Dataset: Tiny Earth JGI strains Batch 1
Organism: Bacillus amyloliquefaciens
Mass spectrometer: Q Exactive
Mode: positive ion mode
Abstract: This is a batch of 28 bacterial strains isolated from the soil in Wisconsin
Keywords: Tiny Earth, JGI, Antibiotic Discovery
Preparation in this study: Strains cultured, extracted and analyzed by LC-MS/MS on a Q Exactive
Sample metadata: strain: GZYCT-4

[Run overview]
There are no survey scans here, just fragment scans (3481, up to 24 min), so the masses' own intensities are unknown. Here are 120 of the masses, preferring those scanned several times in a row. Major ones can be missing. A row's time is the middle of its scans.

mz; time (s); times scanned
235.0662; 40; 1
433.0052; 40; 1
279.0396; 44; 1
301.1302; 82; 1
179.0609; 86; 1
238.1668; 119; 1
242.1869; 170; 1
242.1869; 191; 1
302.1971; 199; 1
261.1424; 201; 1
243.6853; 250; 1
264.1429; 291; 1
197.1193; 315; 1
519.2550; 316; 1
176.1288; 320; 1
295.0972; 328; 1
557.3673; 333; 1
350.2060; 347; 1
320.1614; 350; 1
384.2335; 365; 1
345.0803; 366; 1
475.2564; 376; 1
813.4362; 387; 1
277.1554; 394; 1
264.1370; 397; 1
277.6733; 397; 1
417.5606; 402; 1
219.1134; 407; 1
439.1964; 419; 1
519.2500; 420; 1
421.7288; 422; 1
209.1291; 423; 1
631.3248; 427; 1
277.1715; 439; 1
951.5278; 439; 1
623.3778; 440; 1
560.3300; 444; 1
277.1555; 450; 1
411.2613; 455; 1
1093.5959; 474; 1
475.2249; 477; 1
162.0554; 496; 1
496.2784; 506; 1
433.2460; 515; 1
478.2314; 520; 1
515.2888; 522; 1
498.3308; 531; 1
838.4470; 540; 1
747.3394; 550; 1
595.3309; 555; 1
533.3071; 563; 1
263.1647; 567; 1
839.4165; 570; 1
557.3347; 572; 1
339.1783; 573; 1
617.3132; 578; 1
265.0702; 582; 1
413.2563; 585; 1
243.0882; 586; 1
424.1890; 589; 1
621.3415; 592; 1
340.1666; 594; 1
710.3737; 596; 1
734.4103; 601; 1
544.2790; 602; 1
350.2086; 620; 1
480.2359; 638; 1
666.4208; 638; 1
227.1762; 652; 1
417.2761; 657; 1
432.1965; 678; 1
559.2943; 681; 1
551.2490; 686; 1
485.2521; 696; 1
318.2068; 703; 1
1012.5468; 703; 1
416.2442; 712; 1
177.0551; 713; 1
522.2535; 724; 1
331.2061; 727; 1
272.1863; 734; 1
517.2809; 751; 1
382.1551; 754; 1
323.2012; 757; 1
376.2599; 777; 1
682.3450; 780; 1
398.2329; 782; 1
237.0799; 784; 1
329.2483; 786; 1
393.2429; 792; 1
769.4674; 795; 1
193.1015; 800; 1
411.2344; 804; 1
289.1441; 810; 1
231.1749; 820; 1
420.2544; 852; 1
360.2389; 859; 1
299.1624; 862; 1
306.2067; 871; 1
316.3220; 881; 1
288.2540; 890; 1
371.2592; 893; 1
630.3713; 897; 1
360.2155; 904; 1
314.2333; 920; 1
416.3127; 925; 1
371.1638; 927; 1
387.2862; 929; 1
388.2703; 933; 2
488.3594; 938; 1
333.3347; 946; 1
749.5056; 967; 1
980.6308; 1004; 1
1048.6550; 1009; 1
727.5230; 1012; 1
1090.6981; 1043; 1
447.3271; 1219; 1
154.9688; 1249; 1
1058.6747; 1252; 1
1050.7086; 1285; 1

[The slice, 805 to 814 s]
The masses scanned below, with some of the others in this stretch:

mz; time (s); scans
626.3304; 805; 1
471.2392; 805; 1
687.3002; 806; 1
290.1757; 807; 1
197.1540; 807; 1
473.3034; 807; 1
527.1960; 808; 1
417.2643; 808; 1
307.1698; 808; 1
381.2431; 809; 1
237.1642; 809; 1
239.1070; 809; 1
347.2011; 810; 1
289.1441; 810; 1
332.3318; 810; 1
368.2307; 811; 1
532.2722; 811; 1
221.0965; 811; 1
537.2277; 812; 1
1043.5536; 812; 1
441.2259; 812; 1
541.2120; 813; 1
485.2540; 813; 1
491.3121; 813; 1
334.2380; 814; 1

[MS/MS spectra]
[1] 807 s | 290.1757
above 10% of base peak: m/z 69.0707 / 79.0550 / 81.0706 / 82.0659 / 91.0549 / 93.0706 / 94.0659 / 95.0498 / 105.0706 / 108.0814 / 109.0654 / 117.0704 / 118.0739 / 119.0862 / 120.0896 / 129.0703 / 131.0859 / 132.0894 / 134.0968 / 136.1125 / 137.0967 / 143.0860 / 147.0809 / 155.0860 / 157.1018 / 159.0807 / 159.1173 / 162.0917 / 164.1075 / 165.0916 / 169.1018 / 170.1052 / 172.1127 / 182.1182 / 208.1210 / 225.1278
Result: Composition C17H24NO3+; not identified further.
Peak assignments:
- m/z 225.1278 C16H17O+
- m/z 182.1182 C10H16NO2+ (C7H8O lost)
- m/z 172.1127 C12H14N+ (C5H10O3 lost)
- m/z 169.1018 C13H13+ (C4H11NO3 lost)
- m/z 165.0916 C10H13O2+ (C7H11NO lost)
- m/z 164.1075 C10H14NO+ (C7H10O2 lost)
- m/z 162.0917 C10H12NO+ (C7H12O2 lost)
- m/z 159.1173 C12H15+ (C5H9NO3 lost)
- m/z 159.0807 C11H11O+ (C6H13NO2 lost)
- m/z 157.1018 C12H13+ (C5H11NO3 lost)
- m/z 155.0860 C12H11+ (C5H13NO3 lost)
- m/z 147.0809 C10H11O+ (C7H13NO2 lost)
- m/z 143.0860 C11H11+ (C6H13NO3 lost)
- m/z 137.0967 C9H13O+ (C8H11NO2 lost)
- m/z 136.1125 C9H14N+ (C8H10O3 lost)
- m/z 134.0968 C9H12N+ (C8H12O3 lost)
- m/z 131.0859 C10H11+ (C7H13NO3 lost)
- m/z 129.0703 C10H9+ (C7H15NO3 lost)
- m/z 119.0862 C9H11+ (C8H13NO3 lost)
- m/z 117.0704 C9H9+ (C8H15NO3 lost)
- m/z 109.0654 C7H9O+ (C10H15NO2 lost)
- m/z 108.0814 C7H10N+ (C10H14O3 lost)
- m/z 105.0706 C8H9+ (C9H15NO3 lost)
- m/z 95.0498 C6H7O+ (C11H17NO2 lost)
- m/z 94.0659 C6H8N+ (C11H16O3 lost)
- m/z 93.0706 C7H9+ (C10H15NO3 lost)
- m/z 91.0549 C7H7+ (C10H17NO3 lost)
- m/z 82.0659 C5H8N+
- m/z 81.0706 C6H9+
- m/z 79.0550 C6H7+
- m/z 69.0707 C5H9+

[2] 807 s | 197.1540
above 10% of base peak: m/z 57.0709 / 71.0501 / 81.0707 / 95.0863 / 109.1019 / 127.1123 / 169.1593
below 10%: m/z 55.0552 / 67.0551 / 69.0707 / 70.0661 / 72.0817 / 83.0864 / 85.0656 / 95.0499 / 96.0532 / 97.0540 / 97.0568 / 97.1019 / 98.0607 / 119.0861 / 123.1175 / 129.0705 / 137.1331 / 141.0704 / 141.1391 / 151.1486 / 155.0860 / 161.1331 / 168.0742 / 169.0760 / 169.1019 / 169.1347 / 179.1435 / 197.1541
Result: Composition C12H21O2+; not identified further.
Peak assignments:
- m/z 197.1541 C12H21O2+ (precursor)
- m/z 169.1593 C11H21O+ (CO lost)
- m/z 127.1123 C8H15O+ (C4H6O lost)
- m/z 109.1019 C8H13+ (C4H8O2 lost)
- m/z 95.0863 C7H11+ (C5H10O2 lost)
- m/z 95.0499 C6H7O+ (C6H14O lost)
- m/z 83.0864 C6H11+ (C6H10O2 lost)
- m/z 81.0707 C6H9+ (C6H12O2 lost)
- m/z 71.0501 C4H7O+ (C8H14O lost)
- m/z 69.0707 C5H9+ (C7H12O2 lost)
- m/z 67.0551 C5H7+ (C7H14O2 lost)
- m/z 57.0709 C4H9+ (C8H12O2 lost)
- m/z 55.0552 C4H7+ (C8H14O2 lost)

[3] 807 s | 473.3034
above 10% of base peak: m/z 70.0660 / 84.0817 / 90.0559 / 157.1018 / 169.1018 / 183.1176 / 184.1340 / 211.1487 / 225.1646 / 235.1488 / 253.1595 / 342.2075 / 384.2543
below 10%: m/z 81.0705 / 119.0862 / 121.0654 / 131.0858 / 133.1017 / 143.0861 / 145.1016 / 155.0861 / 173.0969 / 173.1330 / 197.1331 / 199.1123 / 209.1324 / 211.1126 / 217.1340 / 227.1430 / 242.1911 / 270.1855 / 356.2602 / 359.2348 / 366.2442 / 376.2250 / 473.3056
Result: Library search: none. Formula: undetermined. Low-mass fragments fit 169.1018 C13H13+, 157.1018 C12H13+, 145.1016 C11H13+, 133.1017 C10H13+, 131.0858 C10H11+, 121.0654 C8H9O+.

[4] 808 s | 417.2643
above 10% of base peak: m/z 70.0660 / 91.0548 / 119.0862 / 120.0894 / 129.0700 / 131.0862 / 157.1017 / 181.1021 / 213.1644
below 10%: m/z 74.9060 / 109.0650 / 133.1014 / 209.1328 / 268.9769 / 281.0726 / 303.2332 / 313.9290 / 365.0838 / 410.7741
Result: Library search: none. Formula: undetermined. Low-mass fragments fit 157.1017 C12H13+, 133.1014 C10H13+, 131.0862 C10H11+, 129.0700 C10H9+, 119.0862 C9H11+, 109.0650 C7H9O+, 91.0548 C7H7+.

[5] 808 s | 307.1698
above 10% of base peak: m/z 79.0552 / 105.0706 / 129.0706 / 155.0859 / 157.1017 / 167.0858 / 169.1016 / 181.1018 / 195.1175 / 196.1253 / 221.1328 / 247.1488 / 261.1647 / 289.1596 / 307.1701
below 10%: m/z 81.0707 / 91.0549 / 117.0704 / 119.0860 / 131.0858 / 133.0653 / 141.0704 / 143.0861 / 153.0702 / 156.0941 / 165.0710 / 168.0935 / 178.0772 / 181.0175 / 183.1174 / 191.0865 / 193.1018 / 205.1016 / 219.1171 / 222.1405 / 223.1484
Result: Composition C21H23O2+; not identified further.
Peak assignments:
- m/z 307.1701 C21H23O2+ (precursor)
- m/z 289.1596 C21H21O+ (H2O lost)
- m/z 261.1647 C20H21+ (CH2O2 lost)
- m/z 247.1488 C19H19+ (C2H4O2 lost)
- m/z 223.1484 C17H19+ (C4H4O2 lost)
- m/z 221.1328 C17H17+ (C4H6O2 lost)
- m/z 219.1171 C17H15+ (C4H8O2 lost)
- m/z 205.1016 C16H13+ (C5H10O2 lost)
- m/z 196.1253 C15H16+•
- m/z 195.1175 C15H15+ (C6H8O2 lost)
- m/z 193.1018 C15H13+ (C6H10O2 lost)
- m/z 191.0865 C15H11+ (C6H12O2 lost)
- m/z 183.1174 C14H15+ (C7H8O2 lost)
- m/z 181.1018 C14H13+ (C7H10O2 lost)
- m/z 169.1016 C13H13+ (C8H10O2 lost)
- m/z 167.0858 C13H11+ (C8H12O2 lost)
- m/z 165.0710 C13H9+ (C8H14O2 lost)
- m/z 157.1017 C12H13+ (C9H10O2 lost)
- m/z 155.0859 C12H11+ (C9H12O2 lost)
- m/z 153.0702 C12H9+ (C9H14O2 lost)
- m/z 143.0861 C11H11+ (C10H12O2 lost)
- m/z 141.0704 C11H9+ (C10H14O2 lost)
- m/z 133.0653 C9H9O+ (C12H14O lost)
- m/z 131.0858 C10H11+ (C11H12O2 lost)
- m/z 129.0706 C10H9+ (C11H14O2 lost)
- m/z 119.0860 C9H11+ (C12H12O2 lost)
- m/z 117.0704 C9H9+ (C12H14O2 lost)
- m/z 105.0706 C8H9+
- m/z 91.0549 C7H7+
- m/z 81.0707 C6H9+
- m/z 79.0552 C6H7+

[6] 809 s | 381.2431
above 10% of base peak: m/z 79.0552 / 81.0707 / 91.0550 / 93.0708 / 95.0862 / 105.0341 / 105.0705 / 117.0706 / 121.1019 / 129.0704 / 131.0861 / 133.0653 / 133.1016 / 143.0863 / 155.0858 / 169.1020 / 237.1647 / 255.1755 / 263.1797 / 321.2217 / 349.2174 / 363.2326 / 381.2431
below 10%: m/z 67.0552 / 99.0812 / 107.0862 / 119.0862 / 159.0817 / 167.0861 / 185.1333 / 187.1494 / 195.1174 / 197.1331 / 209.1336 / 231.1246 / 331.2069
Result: Composition C25H33O3+; not identified further.
Peak assignments:
- m/z 381.2431 C25H33O3+ (precursor)
- m/z 363.2326 C25H31O2+ (H2O lost)
- m/z 349.2174 C24H29O2+ (CH4O lost)
- m/z 331.2069 C24H27O+
- m/z 321.2217 C23H29O+ (C2H4O2 lost)
- m/z 263.1797 C20H23+ (C5H10O3 lost)
- m/z 255.1755 C18H23O+ (C7H10O2 lost)
- m/z 237.1647 C18H21+ (C7H12O3 lost)
- m/z 209.1336 C16H17+ (C9H16O3 lost)
- m/z 197.1331 C15H17+ (C10H16O3 lost)
- m/z 195.1174 C15H15+ (C10H18O3 lost)
- m/z 187.1494 C14H19+ (C11H14O3 lost)
- m/z 185.1333 C14H17+ (C11H16O3 lost)
- m/z 169.1020 C13H13+
- m/z 167.0861 C13H11+
- m/z 159.0817 C11H11O+
- m/z 155.0858 C12H11+
- m/z 143.0863 C11H11+
- m/z 133.1016 C10H13+
- m/z 133.0653 C9H9O+
- m/z 131.0861 C10H11+
- m/z 129.0704 C10H9+
- m/z 121.1019 C9H13+
- m/z 119.0862 C9H11+
- m/z 117.0706 C9H9+
- m/z 107.0862 C8H11+
- m/z 105.0705 C8H9+
- m/z 105.0341 C7H5O+
- m/z 99.0812 C6H11O+
- m/z 95.0862 C7H11+
- m/z 93.0708 C7H9+
- m/z 91.0550 C7H7+
- m/z 81.0707 C6H9+
- m/z 79.0552 C6H7+
- m/z 67.0552 C5H7+

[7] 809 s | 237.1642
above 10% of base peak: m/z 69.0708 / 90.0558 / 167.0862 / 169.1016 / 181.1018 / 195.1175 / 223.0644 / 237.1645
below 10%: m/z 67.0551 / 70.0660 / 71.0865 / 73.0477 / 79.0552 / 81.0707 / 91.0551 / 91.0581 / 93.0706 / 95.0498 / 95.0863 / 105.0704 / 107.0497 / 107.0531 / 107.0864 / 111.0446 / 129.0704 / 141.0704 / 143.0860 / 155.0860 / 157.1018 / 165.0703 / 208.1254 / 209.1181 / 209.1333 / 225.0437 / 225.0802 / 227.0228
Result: Composition C18H21+; not identified further.
Peak assignments:
- m/z 237.1645 C18H21+ (precursor)
- m/z 209.1333 C16H17+ (C2H4 lost)
- m/z 195.1175 C15H15+ (C3H6 lost)
- m/z 181.1018 C14H13+ (C4H8 lost)
- m/z 169.1016 C13H13+ (C5H8 lost)
- m/z 167.0862 C13H11+ (C5H10 lost)
- m/z 165.0703 C13H9+ (C5H12 lost)
- m/z 157.1018 C12H13+ (C6H8 lost)
- m/z 155.0860 C12H11+ (C6H10 lost)
- m/z 143.0860 C11H11+ (C7H10 lost)
- m/z 141.0704 C11H9+ (C7H12 lost)
- m/z 129.0704 C10H9+ (C8H12 lost)
- m/z 107.0864 C8H11+ (C10H10 lost)
- m/z 105.0704 C8H9+ (C10H12 lost)
- m/z 95.0863 C7H11+ (C11H10 lost)
- m/z 93.0706 C7H9+ (C11H12 lost)
- m/z 91.0551 C7H7+ (C11H14 lost)
- m/z 81.0707 C6H9+ (C12H12 lost)
- m/z 79.0552 C6H7+ (C12H14 lost)
- m/z 71.0865 C5H11+ (C13H10 lost)
- m/z 69.0708 C5H9+ (C13H12 lost)
- m/z 67.0551 C5H7+ (C13H14 lost)

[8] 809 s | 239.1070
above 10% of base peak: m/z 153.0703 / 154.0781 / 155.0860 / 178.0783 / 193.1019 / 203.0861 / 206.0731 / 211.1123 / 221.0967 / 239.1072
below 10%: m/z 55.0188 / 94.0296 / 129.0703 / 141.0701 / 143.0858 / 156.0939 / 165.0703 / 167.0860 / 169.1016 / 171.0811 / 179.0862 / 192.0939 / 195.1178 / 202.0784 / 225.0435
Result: Composition C16H15O2+; not identified further.
Peak assignments:
- m/z 239.1072 C16H15O2+ (precursor)
- m/z 221.0967 C16H13O+ (H2O lost)
- m/z 211.1123 C15H15O+ (CO lost)
- m/z 206.0731 C15H10O+•
- m/z 203.0861 C16H11+ (2 H2O lost)
- m/z 193.1019 C15H13+ (CH2O2 lost)
- m/z 179.0862 C14H11+ (C2H4O2 lost)
- m/z 178.0783 C14H10+•
- m/z 171.0811 C12H11O+ (C4H4O lost)
- m/z 167.0860 C13H11+ (C3H4O2 lost)
- m/z 165.0703 C13H9+ (C3H6O2 lost)
- m/z 155.0860 C12H11+ (C4H4O2 lost)
- m/z 154.0781 C12H10+•
- m/z 153.0703 C12H9+ (C4H6O2 lost)
- m/z 55.0188 C3H3O+ (C13H12O lost)

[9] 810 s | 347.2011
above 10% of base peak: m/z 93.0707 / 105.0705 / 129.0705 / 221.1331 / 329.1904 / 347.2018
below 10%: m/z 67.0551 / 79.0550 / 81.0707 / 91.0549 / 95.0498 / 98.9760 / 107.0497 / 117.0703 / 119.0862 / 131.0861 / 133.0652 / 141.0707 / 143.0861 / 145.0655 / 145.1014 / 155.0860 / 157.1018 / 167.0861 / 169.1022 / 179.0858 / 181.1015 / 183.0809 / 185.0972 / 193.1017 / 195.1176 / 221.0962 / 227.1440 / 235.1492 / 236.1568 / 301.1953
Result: Composition C24H27O2+; not identified further.
Peak assignments:
- m/z 347.2018 C24H27O2+ (precursor)
- m/z 329.1904 C24H25O+ (H2O lost)
- m/z 301.1953 C23H25+ (CH2O2 lost)
- m/z 236.1568 C18H20+•
- m/z 235.1492 C18H19+ (C6H8O2 lost)
- m/z 227.1440 C16H19O+ (C8H8O lost)
- m/z 221.1331 C17H17+ (C7H10O2 lost)
- m/z 221.0962 C16H13O+ (C8H14O lost)
- m/z 195.1176 C15H15+ (C9H12O2 lost)
- m/z 193.1017 C15H13+ (C9H14O2 lost)
- m/z 185.0972 C13H13O+ (C11H14O lost)
- m/z 183.0809 C13H11O+ (C11H16O lost)
- m/z 181.1015 C14H13+ (C10H14O2 lost)
- m/z 179.0858 C14H11+ (C10H16O2 lost)
- m/z 169.1022 C13H13+ (C11H14O2 lost)
- m/z 167.0861 C13H11+ (C11H16O2 lost)
- m/z 157.1018 C12H13+ (C12H14O2 lost)
- m/z 155.0860 C12H11+ (C12H16O2 lost)
- m/z 145.1014 C11H13+
- m/z 145.0655 C10H9O+
- m/z 143.0861 C11H11+
- m/z 141.0707 C11H9+
- m/z 133.0652 C9H9O+
- m/z 131.0861 C10H11+
- m/z 129.0705 C10H9+
- m/z 119.0862 C9H11+
- m/z 117.0703 C9H9+
- m/z 107.0497 C7H7O+
- m/z 105.0705 C8H9+
- m/z 95.0498 C6H7O+
- m/z 93.0707 C7H9+
- m/z 91.0549 C7H7+
- m/z 81.0707 C6H9+
- m/z 79.0550 C6H7+
- m/z 67.0551 C5H7+

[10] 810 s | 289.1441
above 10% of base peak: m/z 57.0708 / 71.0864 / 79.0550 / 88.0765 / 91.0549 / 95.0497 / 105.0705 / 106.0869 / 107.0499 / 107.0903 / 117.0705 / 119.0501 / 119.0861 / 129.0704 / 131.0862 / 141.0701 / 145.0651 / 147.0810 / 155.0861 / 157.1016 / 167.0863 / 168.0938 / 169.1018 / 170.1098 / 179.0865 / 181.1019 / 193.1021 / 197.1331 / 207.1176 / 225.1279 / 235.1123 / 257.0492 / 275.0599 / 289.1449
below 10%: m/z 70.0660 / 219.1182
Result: C17H21O4+; most likely C17H20O4 as [M+H]+. No structure assigned.
Peak assignments:
- m/z 289.1449 C17H21O4+ (precursor)
- m/z 235.1123 C17H15O+ (3 H2O lost)
- m/z 225.1279 C16H17O+ (CH2O2 + H2O lost)
- m/z 207.1176 C16H15+
- m/z 197.1331 C15H17+ (C2H4O4 lost)
- m/z 193.1021 C15H13+
- m/z 181.1019 C14H13+ (C3H8O4 lost)
- m/z 179.0865 C14H11+
- m/z 170.1098 C13H14+•
- m/z 169.1018 C13H13+ (C4H8O4 lost)
- m/z 168.0938 C13H12+•
- m/z 167.0863 C13H11+ (C4H10O4 lost)
- m/z 157.1016 C12H13+ (C5H8O4 lost)
- m/z 155.0861 C12H11+ (C5H10O4 lost)
- m/z 147.0810 C10H11O+ (C7H10O3 lost)
- m/z 145.0651 C10H9O+ (C7H12O3 lost)
- m/z 141.0701 C11H9+ (C6H12O4 lost)
- m/z 131.0862 C10H11+ (C7H10O4 lost)
- m/z 129.0704 C10H9+ (C7H12O4 lost)
- m/z 119.0861 C9H11+ (C8H10O4 lost)
- m/z 119.0501 C8H7O+ (C9H14O3 lost)
- m/z 117.0705 C9H9+ (C8H12O4 lost)
- m/z 107.0499 C7H7O+ (C10H14O3 lost)
- m/z 105.0705 C8H9+ (C9H12O4 lost)
- m/z 95.0497 C6H7O+ (C11H14O3 lost)
- m/z 91.0549 C7H7+ (C10H14O4 lost)
- m/z 79.0550 C6H7+
- m/z 71.0864 C5H11+
- m/z 57.0708 C4H9+

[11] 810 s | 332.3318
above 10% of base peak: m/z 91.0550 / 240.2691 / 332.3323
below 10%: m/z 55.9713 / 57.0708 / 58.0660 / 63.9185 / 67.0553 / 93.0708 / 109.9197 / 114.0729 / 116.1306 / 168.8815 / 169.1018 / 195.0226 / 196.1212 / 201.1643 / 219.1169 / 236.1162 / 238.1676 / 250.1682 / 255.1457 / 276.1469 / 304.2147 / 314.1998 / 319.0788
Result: Composition C23H42N+; not identified further. Class: Benzene and substituted derivatives.
Peak assignments:
- m/z 332.3323 C23H42N+ (precursor)
- m/z 240.2691 C16H34N+ (C7H8 lost)
- m/z 93.0708 C7H9+
- m/z 91.0550 C7H7+
- m/z 67.0553 C5H7+
- m/z 58.0660 C3H8N+
- m/z 57.0708 C4H9+

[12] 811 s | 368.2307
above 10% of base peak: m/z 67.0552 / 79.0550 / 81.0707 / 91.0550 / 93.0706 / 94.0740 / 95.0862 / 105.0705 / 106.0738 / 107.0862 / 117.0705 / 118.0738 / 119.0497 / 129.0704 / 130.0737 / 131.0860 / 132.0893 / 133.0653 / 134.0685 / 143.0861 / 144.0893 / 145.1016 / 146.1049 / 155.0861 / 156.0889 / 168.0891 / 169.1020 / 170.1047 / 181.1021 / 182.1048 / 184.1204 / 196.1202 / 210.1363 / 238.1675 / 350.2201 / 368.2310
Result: Composition C24H31O3+; not identified further. What was isolated is the M+1 isotope of that ion.

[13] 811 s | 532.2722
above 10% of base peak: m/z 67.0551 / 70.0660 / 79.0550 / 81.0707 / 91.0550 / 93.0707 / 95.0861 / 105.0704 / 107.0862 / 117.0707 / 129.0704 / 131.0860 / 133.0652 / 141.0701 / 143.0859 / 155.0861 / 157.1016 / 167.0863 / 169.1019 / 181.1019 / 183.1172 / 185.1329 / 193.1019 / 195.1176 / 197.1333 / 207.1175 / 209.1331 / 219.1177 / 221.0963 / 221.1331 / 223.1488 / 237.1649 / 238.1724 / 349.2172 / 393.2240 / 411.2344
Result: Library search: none. Candidate ion formulas, none certain: C29H39FNO7+ 0.78; C32H38NO6+ 0.09. Under C29H39FNO7+: assigned product ions: 411.2344 C26H32FO3+, 393.2240 C26H30FO2+, 349.2172 C24H29O2+, 223.1488 C17H19+, 221.1331 C17H17+, 221.0963 C16H13O+, 219.1177 C17H15+, 209.1331 C16H17+, 207.1175 C16H15+, 197.1333 C15H17+, 195.1176 C15H15+, 193.1019 C15H13+, 185.1329 C14H17+, 183.1172 C14H15+, 181.1019 C14H13+, 169.1019 C13H13+, 167.0863 C13H11+, 157.1016 C12H13+, 155.0861 C12H11+, 143.0859 C11H11+, 141.0701 C11H9+, 133.0652 C9H9O+, 131.0860 C10H11+, 129.0704 C10H9+, 105.0704 C8H9+, 95.0861 C7H11+, 81.0707 C6H9+, 67.0551 C5H7+.

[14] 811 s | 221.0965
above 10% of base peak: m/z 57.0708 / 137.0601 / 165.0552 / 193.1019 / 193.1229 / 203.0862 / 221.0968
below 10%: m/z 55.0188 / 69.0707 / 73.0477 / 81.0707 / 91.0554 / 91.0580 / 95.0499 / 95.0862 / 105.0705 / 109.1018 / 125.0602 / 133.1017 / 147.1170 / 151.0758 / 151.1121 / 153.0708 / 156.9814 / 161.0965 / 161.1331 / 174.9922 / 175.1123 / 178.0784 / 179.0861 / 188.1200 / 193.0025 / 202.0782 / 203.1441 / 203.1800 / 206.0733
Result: Ion formula probably C16H13O+.

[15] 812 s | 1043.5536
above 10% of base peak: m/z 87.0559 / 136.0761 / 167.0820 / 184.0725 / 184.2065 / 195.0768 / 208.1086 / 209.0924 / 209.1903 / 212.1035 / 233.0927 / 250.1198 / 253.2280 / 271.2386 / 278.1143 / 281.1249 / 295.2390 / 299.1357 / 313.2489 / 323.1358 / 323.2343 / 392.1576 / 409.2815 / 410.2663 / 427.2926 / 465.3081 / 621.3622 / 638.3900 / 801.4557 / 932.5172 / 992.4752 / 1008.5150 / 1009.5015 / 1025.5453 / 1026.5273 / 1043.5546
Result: Tentatively Iturin A, CC(C)CCCCCCCCC1CC(=O)NC(CC(N)=O)C(=O)NC(Cc2ccc(O)cc2)C(=O)NC(CC(N)=O)C(=O)NC(CCC(N)=O)C(=O)N2CCCC2C(=O)NC(CC(N)=O)C(=O)NC(CO)C(=O)N1 or a related isomer (C48H74N12O14, [M+H]+). Class: Peptidomimetics.
Peak assignments:
- m/z 1043.5546 C48H75N12O14+ (precursor)
- m/z 1026.5273 C48H72N11O14+ (NH3 lost)
- m/z 1025.5453 C48H73N12O13+ (H2O lost)
- m/z 932.5172 C47H68N10O10+•
- m/z 410.2663 C21H36N3O5+
- m/z 323.2343 C18H31N2O3+
- m/z 313.2489 C17H33N2O3+
- m/z 295.2390 C17H31N2O2+
- m/z 278.1143 C13H16N3O4+
- m/z 271.2386 C15H31N2O2+
- m/z 253.2280 C15H29N2O+
- m/z 250.1198 C12H16N3O3+
- m/z 233.0927 C12H13N2O3+
- m/z 212.1035 C9H14N3O3+
- m/z 209.1903 C14H25O+
- m/z 209.0924 C10H13N2O3+
- m/z 208.1086 C10H14N3O2+
- m/z 195.0768 C9H11N2O3+
- m/z 184.2065 C12H26N+
- m/z 167.0820 C8H11N2O2+
- m/z 136.0761 C8H10NO+
- m/z 87.0559 C3H7N2O+

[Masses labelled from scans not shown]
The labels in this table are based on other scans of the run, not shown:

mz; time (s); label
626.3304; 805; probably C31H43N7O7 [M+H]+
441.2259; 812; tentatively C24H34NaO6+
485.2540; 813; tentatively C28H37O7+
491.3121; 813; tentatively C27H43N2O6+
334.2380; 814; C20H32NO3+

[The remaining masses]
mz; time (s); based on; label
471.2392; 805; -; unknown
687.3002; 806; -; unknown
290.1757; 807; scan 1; C17H24NO3+
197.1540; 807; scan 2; C12H21O2+
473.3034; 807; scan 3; unknown
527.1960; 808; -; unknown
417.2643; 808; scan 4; unknown
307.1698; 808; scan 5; C21H23O2+
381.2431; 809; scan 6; C25H33O3+
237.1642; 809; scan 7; C18H21+
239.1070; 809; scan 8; C16H15O2+
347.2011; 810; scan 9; C24H27O2+
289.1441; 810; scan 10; probably C17H20O4 [M+H]+
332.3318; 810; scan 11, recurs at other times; C23H42N+ (perhaps background, or a peak's tail)
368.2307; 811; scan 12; perhaps an isotope peak of C24H31O3+
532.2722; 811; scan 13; unknown
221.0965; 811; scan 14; tentatively C16H13O+
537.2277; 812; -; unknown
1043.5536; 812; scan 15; tentatively Iturin A or an isomer, C48H74N12O14 [M+H]+
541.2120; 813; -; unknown